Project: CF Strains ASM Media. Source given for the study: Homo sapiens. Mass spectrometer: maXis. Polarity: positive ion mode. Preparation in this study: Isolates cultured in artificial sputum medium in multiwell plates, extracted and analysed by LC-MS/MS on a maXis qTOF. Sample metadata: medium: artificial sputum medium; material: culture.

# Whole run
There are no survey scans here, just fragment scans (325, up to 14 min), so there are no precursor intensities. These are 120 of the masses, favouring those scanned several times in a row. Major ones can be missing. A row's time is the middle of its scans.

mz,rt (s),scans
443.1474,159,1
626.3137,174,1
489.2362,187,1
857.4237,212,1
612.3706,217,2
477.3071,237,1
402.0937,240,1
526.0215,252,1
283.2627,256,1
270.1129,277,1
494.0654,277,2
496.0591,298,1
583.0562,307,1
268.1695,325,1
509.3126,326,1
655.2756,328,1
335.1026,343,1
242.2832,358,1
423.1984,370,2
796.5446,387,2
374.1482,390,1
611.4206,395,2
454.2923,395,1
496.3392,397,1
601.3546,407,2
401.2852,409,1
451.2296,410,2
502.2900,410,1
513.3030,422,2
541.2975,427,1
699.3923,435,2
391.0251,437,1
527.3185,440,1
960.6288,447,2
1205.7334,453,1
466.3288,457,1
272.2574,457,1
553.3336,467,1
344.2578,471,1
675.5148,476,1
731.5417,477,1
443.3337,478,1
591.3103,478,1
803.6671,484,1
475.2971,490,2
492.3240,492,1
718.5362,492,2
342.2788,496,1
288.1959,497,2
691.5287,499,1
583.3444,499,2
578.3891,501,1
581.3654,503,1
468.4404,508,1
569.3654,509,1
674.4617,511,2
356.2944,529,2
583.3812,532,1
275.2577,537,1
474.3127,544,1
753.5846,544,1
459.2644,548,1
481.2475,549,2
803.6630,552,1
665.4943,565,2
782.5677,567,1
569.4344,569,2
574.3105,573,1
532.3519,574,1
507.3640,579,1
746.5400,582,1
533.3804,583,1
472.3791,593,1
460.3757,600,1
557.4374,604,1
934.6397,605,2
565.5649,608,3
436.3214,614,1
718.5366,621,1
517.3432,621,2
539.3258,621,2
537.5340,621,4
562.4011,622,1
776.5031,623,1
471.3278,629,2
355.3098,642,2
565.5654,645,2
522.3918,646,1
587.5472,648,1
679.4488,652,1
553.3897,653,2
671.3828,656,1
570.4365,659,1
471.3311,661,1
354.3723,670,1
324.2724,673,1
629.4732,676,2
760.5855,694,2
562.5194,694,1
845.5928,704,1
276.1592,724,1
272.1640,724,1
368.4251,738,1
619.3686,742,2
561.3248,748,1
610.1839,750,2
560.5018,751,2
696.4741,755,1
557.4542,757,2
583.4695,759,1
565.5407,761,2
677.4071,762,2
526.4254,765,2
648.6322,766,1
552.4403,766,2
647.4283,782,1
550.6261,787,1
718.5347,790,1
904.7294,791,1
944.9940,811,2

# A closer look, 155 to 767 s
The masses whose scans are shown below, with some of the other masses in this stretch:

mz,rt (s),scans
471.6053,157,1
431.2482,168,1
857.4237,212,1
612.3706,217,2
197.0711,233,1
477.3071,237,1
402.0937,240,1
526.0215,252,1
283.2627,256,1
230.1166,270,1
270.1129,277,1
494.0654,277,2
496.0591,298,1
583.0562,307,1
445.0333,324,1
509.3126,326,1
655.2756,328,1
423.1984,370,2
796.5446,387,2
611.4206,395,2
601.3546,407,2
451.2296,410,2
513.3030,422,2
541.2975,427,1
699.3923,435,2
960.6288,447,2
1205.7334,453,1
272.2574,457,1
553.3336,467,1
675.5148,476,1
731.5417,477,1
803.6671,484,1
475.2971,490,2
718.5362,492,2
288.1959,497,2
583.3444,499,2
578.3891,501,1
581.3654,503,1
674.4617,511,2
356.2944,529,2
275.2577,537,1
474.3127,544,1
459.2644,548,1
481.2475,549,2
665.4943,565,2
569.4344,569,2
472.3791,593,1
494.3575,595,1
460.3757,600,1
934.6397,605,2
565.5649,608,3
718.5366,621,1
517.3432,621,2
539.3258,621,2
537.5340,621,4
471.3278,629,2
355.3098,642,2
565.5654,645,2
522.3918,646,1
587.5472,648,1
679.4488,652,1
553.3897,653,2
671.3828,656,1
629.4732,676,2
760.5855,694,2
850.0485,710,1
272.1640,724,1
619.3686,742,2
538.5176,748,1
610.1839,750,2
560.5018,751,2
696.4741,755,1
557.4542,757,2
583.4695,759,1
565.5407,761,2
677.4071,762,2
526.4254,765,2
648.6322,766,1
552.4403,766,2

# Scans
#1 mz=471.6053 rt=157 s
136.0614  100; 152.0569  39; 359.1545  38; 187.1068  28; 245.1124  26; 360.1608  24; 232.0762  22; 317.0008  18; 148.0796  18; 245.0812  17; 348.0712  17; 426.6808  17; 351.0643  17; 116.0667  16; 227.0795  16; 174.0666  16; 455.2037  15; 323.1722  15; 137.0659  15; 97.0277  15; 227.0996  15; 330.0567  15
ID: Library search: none. No formula scored well.

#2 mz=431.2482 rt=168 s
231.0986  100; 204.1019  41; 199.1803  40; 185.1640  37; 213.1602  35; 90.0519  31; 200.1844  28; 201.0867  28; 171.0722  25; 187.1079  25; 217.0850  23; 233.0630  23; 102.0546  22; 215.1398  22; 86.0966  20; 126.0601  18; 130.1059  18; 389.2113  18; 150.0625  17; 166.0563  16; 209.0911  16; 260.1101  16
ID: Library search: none. No formula scored well. Fragments with one fitting formula: 102.0546 C4H8NO2+, 86.0966 C5H12N+.

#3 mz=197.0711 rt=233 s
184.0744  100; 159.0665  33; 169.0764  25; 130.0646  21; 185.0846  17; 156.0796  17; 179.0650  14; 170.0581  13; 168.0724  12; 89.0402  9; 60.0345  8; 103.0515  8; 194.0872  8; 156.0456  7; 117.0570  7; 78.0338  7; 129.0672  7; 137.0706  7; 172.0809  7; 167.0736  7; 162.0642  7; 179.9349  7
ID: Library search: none. No formula scored well. Mass differences fit CO to 169.0764. Fragments with one fitting formula: 78.0338 C5H4N+.

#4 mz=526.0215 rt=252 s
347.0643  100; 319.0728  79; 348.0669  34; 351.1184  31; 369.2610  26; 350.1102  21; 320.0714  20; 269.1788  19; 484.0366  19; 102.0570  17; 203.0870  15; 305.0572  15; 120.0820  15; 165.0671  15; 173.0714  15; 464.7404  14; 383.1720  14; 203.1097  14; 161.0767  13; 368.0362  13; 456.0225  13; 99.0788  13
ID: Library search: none. Ranked ion formulas (unconfirmed): C19H26BrKN3O3S2+ 0.33. Fragments with one fitting formula: 120.0820 C8H10N+.

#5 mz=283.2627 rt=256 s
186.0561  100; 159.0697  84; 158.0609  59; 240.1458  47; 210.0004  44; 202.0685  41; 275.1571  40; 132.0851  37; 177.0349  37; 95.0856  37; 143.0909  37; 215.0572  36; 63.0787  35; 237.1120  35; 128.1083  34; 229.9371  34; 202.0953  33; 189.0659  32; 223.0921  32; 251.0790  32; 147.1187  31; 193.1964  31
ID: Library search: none. No formula scored well. Fragments with one fitting formula: 95.0856 C7H11+.

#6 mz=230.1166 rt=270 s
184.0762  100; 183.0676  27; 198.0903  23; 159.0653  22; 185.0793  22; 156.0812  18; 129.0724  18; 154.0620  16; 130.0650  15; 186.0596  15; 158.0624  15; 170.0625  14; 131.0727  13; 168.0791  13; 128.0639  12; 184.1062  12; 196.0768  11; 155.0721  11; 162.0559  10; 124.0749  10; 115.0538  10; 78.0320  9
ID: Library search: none. Ranked ion formulas (unconfirmed): C14H16NO2+ 0.60. Top candidate: [M+H]+ of C14H15NO2. Under C14H16NO2+: assigned product ions: 198.0903 C13H12NO+, 196.0768 C13H10NO+, 184.0762 C12H10NO+, 162.0559 C9H8NO2+, 156.0812 C11H10N+, 130.0650 C9H8N+, 124.0749 C7H10NO+, 115.0538 C9H7+. Mass differences fit CH4O to 198.0903.

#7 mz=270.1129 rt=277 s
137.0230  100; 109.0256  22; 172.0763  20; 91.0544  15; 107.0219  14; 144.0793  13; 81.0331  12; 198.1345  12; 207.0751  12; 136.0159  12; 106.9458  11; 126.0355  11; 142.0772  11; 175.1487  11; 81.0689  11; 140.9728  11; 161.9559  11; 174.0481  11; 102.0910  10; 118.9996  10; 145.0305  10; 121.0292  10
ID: Tentative composition C16H16NO3+.
Annotated peaks:
81.0331 C5H5O+
81.0689 C6H9+
91.0544 C7H7+
121.0292 C7H5O2+
137.0230 C7H5O3+
172.0763 C11H10NO+ (C5H6O2 lost)

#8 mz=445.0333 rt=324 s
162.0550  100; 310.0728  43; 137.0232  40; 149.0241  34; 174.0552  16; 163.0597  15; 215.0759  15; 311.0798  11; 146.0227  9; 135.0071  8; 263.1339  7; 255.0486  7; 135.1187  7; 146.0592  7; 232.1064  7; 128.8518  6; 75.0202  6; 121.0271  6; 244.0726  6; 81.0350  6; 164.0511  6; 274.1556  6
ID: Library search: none. Ranked ion formulas (unconfirmed): C14H18N2NaO9S2+ 0.10.

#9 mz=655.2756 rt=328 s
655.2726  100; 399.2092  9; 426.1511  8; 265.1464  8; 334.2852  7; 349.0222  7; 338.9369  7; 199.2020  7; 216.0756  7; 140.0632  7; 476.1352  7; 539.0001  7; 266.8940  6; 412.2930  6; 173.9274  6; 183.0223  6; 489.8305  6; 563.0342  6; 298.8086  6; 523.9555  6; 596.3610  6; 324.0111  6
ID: Tentative composition C36H39N4O8+.

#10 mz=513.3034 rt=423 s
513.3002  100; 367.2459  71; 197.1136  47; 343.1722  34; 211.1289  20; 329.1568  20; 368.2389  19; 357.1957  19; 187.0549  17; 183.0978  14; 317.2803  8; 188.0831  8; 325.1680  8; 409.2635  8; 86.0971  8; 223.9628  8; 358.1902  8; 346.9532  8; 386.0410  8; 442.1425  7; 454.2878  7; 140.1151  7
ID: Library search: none. No formula scored well. Mass differences fit C6H10O4 to 367.2459. Fragments with one fitting formula: 86.0971 C5H12N+.

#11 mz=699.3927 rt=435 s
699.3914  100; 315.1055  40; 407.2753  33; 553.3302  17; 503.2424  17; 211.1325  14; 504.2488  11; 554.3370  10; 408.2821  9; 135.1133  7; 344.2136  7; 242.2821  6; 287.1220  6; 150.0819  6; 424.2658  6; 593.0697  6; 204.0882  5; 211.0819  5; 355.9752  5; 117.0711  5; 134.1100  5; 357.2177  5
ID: C34H60NaO13+; most likely C34H60O13 as [M+Na]+. No structure assigned. Likely class: Fatty Acyls. This scan alone may not settle the call.
Annotated peaks:
117.0711 C9H9+
211.0819 C7H15O7+
211.1325 C12H19O3+
407.2753 C22H40NaO5+
503.2424 C22H40NaO11+
553.3302 C28H50NaO9+
699.3914 C34H60NaO13+ precursor
Chance of each structure for C34H60O13 [M+Na]+:
CCCCCCCC=CC(CC(=O)O)OC(=O)CC(CCCCCCC)OC1OC(C)C(O)C(O)C1OC1OC(C)C(O)C(O)C1O (in silico) 0.11
something else 0.89

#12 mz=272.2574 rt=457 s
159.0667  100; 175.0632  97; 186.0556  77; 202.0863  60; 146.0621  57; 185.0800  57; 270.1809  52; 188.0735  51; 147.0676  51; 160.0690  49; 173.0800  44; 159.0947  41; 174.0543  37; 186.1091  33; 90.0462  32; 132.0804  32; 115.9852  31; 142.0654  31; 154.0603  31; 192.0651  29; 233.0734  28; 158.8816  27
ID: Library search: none. No formula scored well.

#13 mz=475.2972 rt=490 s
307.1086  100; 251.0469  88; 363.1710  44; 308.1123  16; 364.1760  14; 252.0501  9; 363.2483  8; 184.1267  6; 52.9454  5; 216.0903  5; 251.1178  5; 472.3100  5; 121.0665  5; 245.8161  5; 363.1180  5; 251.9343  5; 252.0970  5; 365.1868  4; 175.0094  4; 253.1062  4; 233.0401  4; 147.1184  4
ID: Tentative composition C28H44O4P+. This scan alone may not settle the call.
Annotated peaks:
251.0469 C12H12O4P+
307.1086 C16H20O4P+
363.1710 C20H28O4P+
365.1868 C20H30O4P+
Chance of each structure for C28H43O4P [M+H]+:
CC(C)(C)CC(C)(C)c1ccc(OP(=O)(O)Oc2ccc(C(C)(C)CC(C)(C)C)cc2)cc1 0.15
bis(4-tert-butylphenyl) 2-ethylhexyl phosphate, CCCCC(CC)COP(=O)(Oc1ccc(C(C)(C)C)cc1)Oc1ccc(C(C)(C)C)cc1 0.06
bis(4-octylphenyl) hydrogen phosphate, CCCCCCCCc1ccc(OP(=O)(O)Oc2ccc(CCCCCCCC)cc2)cc1 0.04
2-hexyldecyl diphenyl phosphate, CCCCCCCCC(CCCCCC)COP(=O)(Oc1ccccc1)Oc1ccccc1 0.03
something else 0.72

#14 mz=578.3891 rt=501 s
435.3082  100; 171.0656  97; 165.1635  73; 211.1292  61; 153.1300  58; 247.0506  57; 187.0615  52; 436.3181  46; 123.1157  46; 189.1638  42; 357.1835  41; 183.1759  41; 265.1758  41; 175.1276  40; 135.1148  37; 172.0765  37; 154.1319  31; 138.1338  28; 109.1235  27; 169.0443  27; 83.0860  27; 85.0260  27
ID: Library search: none. No formula scored well. Fragments with one fitting formula: 83.0860 C6H11+.

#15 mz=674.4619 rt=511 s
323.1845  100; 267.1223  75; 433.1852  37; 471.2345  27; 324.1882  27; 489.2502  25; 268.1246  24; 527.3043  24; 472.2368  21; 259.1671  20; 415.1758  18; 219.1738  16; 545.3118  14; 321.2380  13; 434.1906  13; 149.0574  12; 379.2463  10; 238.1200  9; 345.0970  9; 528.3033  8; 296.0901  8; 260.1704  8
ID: [M+NH4]+ of C39H60O8, probably CC(C)(C)c1cc(CCC(=O)OCC(CO)(CO)COC(=O)CCc2cc(C(C)(C)C)c(O)c(C(C)(C)C)c2)cc(C(C)(C)C)c1O.
Annotated peaks:
219.1738 C15H23O+ (*Cc1cc(C(C)(C)C)c(O)c(C(C)(C)C)c1)
259.1671 C17H23O2+
267.1223 C14H19O5+
296.0901 C17H14NO4+
323.1845 C18H27O5+
345.0970 C18H17O7+
379.2463 C22H35O5+
433.1852 C23H29O8+
489.2502 C27H37O8+
545.3118 C31H45O8+
Chance of each structure for C39H60O8 [M+NH4]+:
CC(C)(C)c1cc(CCC(=O)OCC(CO)(CO)COC(=O)CCc2cc(C(C)(C)C)c(O)c(C(C)(C)C)c2)cc(C(C)(C)C)c1O 0.75
something else 0.25

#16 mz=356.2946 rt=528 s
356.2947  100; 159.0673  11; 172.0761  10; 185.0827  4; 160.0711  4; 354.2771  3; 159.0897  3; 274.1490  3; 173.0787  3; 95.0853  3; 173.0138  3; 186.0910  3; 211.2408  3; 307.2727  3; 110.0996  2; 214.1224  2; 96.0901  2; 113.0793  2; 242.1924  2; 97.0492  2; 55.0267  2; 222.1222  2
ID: Tentative composition C24H38NO+.

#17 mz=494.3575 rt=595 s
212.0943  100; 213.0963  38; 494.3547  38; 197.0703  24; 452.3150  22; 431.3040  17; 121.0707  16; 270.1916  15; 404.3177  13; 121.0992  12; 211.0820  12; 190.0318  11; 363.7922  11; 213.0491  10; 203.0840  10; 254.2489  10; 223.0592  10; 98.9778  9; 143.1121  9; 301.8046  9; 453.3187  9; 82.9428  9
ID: Tentative composition C30H49NNaO3+. Another ion of the same compound would help confirm this. Some main peaks are unassigned, so the spectrum may be mixed.

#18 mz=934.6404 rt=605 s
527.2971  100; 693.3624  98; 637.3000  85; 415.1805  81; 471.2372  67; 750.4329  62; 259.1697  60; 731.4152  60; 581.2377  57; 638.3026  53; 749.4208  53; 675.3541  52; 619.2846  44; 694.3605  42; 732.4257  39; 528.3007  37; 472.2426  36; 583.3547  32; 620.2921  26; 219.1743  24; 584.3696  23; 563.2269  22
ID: Tentative composition C56H88NO10+. Another ion of the same compound would help confirm this.
Annotated peaks:
219.1743 C15H23O+
259.1697 C17H23O2+
471.2372 C27H35O7+
527.2971 C31H43O7+
581.2377 C32H37O10+
637.3000 C36H45O10+
693.3624 C40H53O10+
694.3605 C39H52NO10+
749.4208 C44H61O10+

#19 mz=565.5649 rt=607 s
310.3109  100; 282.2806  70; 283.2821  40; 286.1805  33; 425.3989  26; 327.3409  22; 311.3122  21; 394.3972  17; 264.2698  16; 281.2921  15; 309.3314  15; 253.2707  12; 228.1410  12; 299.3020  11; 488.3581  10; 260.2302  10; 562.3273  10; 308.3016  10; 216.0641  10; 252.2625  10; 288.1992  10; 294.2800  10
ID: The ion is C36H73N2O2+. This scan alone may not settle the call.

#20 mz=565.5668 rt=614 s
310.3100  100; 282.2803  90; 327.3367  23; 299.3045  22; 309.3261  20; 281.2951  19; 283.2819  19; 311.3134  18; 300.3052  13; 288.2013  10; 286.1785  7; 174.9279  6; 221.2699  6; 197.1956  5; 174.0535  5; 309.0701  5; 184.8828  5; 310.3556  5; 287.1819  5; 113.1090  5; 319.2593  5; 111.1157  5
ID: [M+H]+ of C36H72N2O2; probably N-[2-(hexadecanoylamino)ethyl]octadecanamide, CCCCCCCCCCCCCCCCCC(=O)NCCNC(=O)CCCCCCCCCCCCCCC or a near isomer.
Annotated peaks:
111.1157 C8H15+
281.2951 C18H37N2+
282.2803 C18H36NO+
299.3045 C18H39N2O+
309.3261 C20H41N2+
310.3100 C20H40NO+
327.3367 C20H43N2O+

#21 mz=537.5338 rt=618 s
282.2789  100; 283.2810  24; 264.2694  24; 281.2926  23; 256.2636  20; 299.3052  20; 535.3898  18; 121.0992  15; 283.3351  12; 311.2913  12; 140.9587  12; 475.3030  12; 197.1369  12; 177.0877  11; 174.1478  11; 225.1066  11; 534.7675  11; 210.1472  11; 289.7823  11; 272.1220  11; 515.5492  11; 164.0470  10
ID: Tentative composition C34H69N2O2+. This scan alone may not settle the call.

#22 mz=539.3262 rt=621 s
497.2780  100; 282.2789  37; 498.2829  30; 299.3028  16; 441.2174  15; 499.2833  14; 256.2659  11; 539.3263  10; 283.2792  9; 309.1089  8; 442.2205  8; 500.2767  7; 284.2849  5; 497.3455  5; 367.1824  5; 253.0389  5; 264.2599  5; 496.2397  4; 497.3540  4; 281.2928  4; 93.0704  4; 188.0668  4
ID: C31H49NaO4P+; most likely C31H49O4P as [M+Na]+. No structure assigned. Likely class: Organic phosphoric acids and derivatives. Another ion of the same compound would help confirm this.
Annotated peaks:
93.0704 C7H9+
441.2174 C24H35NaO4P+ (C7H14 lost)
497.2780 C28H43NaO4P+ (C3H6 lost)
539.3263 C31H49NaO4P+ precursor

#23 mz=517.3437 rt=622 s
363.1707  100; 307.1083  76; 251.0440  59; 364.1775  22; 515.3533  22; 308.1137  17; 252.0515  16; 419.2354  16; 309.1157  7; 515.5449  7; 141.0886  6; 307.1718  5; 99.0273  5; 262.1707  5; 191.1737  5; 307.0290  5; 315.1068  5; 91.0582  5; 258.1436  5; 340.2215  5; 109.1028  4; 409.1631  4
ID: Elutes with scan 22, and together they fit one molecule, C31H49O4P, as [M+Na]+ there and [M+H]+ here. The ion is then C31H50O4P+.
Annotated peaks:
307.1083 C16H20O4P+
363.1707 C20H28O4P+
419.2354 C24H36O4P+ (C7H14 lost)

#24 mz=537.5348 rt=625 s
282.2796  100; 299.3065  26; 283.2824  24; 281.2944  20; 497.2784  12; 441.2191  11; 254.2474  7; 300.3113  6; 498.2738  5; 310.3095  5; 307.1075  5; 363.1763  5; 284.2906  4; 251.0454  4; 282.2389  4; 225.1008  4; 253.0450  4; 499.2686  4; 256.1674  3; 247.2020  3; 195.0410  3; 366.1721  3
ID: C34H69N2O2+; most likely C34H68N2O2 as [M+H]+. No structure assigned. This scan alone may not settle the call.
Annotated peaks:
254.2474 C16H32NO+
281.2944 C18H37N2+
282.2796 C18H36NO+
299.3065 C18H39N2O+
310.3095 C20H40NO+
Chance of each structure for C34H68N2O2 [M+H]+:
N-[2-(hexadecanoylamino)ethyl]hexadecanamide, CCCCCCCCCCCCCCCC(=O)NCCNC(=O)CCCCCCCCCCCCCCC 0.24
something else 0.76

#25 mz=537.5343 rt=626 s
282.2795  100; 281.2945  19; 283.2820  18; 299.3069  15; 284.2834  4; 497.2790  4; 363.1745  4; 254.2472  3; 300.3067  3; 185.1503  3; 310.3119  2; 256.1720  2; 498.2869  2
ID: [M+H]+ of C34H68N2O2; a weak lead is N-[2-(hexadecanoylamino)ethyl]hexadecanamide, CCCCCCCCCCCCCCCC(=O)NCCNC(=O)CCCCCCCCCCCCCCC or something close to it. Likely class: Fatty Acyls.
Annotated peaks:
281.2945 C18H37N2+
282.2795 C18H36NO+
299.3069 C18H39N2O+

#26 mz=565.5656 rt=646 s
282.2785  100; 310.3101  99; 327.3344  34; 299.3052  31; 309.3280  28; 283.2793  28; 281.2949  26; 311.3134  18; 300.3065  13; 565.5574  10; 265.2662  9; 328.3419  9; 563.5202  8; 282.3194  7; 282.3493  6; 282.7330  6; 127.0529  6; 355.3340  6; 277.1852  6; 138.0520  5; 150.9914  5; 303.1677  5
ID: [M+H]+ of C36H72N2O2; probably N-[2-(hexadecanoylamino)ethyl]octadecanamide, CCCCCCCCCCCCCCCCCC(=O)NCCNC(=O)CCCCCCCCCCCCCCC or a near isomer.
Annotated peaks:
281.2949 C18H37N2+
282.2785 C18H36NO+
299.3052 C18H39N2O+
309.3280 C20H41N2+
310.3101 C20H40NO+
327.3344 C20H43N2O+
355.3340 C21H43N2O2+

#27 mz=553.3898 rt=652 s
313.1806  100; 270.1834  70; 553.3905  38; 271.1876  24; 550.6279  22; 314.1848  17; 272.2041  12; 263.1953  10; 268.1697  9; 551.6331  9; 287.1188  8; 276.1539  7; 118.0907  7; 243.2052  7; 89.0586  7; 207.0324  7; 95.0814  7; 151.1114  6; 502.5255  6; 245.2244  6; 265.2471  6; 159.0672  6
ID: Tentative composition C30H58NaO5S+. This scan alone may not settle the call.
Annotated peaks:
151.1114 C10H15O+
207.0324 C7H11O5S+
553.3905 C30H58NaO5S+ precursor
Chance of each structure for C30H58O5S [M+Na]+:
Didodecyl 3,3'-sulphinylbispropionate, CCCCCCCCCCCCOC(=O)CC[S+]([O-])CCC(=O)OCCCCCCCCCCCC 0.24
something else 0.76

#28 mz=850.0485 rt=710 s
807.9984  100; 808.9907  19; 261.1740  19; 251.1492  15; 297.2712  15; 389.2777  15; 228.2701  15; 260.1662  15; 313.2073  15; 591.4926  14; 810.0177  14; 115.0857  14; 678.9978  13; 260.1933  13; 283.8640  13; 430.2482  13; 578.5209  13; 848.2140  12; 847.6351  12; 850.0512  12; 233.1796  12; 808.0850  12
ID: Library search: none. No formula scored well. Mass differences fit C3H6 to 807.9984. Fragments with one fitting formula: 115.0857 C5H11N2O+.

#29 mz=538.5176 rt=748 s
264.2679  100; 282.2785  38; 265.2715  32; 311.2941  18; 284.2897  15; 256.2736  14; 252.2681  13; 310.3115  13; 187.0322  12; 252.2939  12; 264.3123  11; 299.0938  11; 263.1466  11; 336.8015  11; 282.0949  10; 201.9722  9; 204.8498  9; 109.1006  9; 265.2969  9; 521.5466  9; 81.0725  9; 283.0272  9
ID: ceramide; Cer 18:1;O2/16:0; C34H67NO3; [M+H]+. Double-bond positions are not determined.
Annotated peaks:
109.1006 C8H13+
252.2681 C17H34N+
264.2679 C18H34N+
282.2785 C18H36NO+
310.3115 C20H40NO+
311.2941 C20H39O2+

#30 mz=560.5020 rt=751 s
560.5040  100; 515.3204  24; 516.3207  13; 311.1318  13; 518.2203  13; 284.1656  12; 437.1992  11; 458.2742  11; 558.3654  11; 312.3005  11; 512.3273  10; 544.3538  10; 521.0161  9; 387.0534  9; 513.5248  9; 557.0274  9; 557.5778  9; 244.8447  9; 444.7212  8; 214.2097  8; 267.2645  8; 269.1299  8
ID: Comes out with scan 29, and together they fit one molecule, C34H67NO3, as [M+H]+ there and [M+Na]+ here. So this ion is probably C34H67NNaO3+.

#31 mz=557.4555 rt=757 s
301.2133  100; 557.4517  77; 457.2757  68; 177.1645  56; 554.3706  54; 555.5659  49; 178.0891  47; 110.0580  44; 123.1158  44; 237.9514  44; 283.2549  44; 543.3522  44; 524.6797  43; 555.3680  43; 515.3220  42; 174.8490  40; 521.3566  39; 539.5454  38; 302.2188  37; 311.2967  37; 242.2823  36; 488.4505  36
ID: Tentative composition C36H61O4+. Some main peaks are unassigned, so the spectrum may be mixed.

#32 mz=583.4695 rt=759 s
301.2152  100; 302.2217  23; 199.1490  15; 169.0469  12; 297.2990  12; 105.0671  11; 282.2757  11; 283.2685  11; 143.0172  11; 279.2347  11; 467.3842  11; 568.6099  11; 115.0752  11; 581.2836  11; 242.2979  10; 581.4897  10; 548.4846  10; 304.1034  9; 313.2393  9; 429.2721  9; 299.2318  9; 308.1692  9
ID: Tentative composition C38H63O4+. This scan alone may not settle the call.
Annotated peaks:
115.0752 C6H11O2+
199.1490 C15H19+
301.2152 C20H29O2+
313.2393 C18H33O4+

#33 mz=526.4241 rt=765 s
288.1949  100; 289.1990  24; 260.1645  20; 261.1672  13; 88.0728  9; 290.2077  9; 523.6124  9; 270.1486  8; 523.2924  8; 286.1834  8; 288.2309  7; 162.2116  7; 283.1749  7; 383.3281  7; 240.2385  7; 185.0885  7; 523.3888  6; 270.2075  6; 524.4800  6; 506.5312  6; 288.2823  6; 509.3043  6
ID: Tentative composition C34H56NO3+.
Annotated peaks:
260.1645 C16H22NO2+
270.1486 C17H20NO2+
270.2075 C15H28NO3+
288.1949 C18H26NO2+
288.2309 C19H30NO+
383.3281 C27H43O+

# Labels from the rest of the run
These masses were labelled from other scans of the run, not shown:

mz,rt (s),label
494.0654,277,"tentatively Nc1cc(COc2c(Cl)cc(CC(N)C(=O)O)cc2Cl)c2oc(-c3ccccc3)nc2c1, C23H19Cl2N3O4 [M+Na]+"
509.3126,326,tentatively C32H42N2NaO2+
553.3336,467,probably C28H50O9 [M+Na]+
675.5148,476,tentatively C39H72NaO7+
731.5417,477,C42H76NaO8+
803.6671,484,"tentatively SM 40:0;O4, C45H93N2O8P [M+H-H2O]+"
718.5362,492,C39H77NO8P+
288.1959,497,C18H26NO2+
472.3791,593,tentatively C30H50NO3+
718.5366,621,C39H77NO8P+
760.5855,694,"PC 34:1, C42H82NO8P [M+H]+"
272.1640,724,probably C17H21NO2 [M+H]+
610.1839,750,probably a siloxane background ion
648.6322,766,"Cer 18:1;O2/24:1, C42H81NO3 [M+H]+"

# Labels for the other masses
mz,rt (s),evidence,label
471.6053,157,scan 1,not assigned
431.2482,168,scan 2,not assigned
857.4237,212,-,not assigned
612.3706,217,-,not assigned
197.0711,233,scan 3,not assigned
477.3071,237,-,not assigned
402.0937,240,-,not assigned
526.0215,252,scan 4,not assigned
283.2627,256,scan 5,not assigned
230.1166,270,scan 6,not assigned
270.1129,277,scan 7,tentatively C16H16NO3+
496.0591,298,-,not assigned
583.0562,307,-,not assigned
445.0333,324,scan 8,not assigned
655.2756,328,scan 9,tentatively C36H39N4O8+
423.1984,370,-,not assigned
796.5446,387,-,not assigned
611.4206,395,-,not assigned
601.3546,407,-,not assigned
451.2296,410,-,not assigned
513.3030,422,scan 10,not assigned
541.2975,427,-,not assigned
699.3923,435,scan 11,probably C34H60O13 [M+Na]+
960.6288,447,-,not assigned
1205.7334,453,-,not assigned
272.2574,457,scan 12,not assigned
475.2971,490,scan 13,tentatively C28H44O4P+
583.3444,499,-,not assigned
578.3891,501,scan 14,not assigned
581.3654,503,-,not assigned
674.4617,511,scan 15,"likely CC(C)(C)c1cc(CCC(=O)OCC(CO)(CO)COC(=O)CCc2cc(C(C)(C)C)c(O)c(C(C)(C)C)c2)cc(C(C)(C)C)c1O, C39H60O8 [M+NH4]+, usually a lab contaminant"
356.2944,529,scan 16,tentatively C24H38NO+
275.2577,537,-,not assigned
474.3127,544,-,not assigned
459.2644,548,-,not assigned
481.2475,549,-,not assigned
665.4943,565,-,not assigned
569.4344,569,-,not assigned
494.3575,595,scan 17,tentatively C30H49NNaO3+ (the spectrum may be mixed)
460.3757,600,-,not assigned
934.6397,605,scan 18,tentatively C56H88NO10+
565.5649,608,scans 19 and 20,"likely N-[2-(hexadecanoylamino)ethyl]octadecanamide or an isomer, C36H72N2O2 [M+H]+, usually a lab contaminant"
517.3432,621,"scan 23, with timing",probably [M+H]+ of the molecule that gives 539.3258 (C31H49O4P)
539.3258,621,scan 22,probably C31H49O4P [M+Na]+
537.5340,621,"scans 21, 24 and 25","tentatively N-[2-(hexadecanoylamino)ethyl]hexadecanamide or an isomer, C34H68N2O2 [M+H]+, usually a lab contaminant"
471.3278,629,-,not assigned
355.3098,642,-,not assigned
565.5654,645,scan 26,"likely N-[2-(hexadecanoylamino)ethyl]octadecanamide or an isomer, C36H72N2O2 [M+H]+, usually a lab contaminant"
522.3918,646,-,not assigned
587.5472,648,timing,"probably [M+Na]+ of the molecule that gives 565.5654 (likely N-[2-(hexadecanoylamino)ethyl]octadecanamide or an isomer), usually a lab contaminant"
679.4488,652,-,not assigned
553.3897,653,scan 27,tentatively C30H58NaO5S+
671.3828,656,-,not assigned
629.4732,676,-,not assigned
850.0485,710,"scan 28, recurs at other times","not assigned (perhaps background, or a peak's tail)"
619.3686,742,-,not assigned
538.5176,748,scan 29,"Cer 18:1;O2/16:0, C34H67NO3 [M+H]+"
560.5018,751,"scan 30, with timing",probably [M+Na]+ of the molecule that gives 538.5176 (Cer 18:1;O2/16:0)
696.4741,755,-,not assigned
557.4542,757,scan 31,tentatively C36H61O4+ (the spectrum may be mixed)
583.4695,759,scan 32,tentatively C38H63O4+
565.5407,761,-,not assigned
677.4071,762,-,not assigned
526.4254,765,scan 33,tentatively C34H56NO3+
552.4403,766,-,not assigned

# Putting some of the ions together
- At 621 s, 2 masses probably come from one molecule, C31H49O4P: 539.3258 [M+Na]+ and 517.3432 [M+H]+.
- At 645 s, 2 masses probably come from one molecule, likely N-[2-(hexadecanoylamino)ethyl]octadecanamide or an isomer (C36H72N2O2), usually a lab contaminant: 565.5654 [M+H]+ and 587.5472 [M+Na]+.
- At 748 s, 2 masses probably come from one molecule, Cer 18:1;O2/16:0 (C34H67NO3): 538.5176 [M+H]+ and 560.5018 [M+Na]+.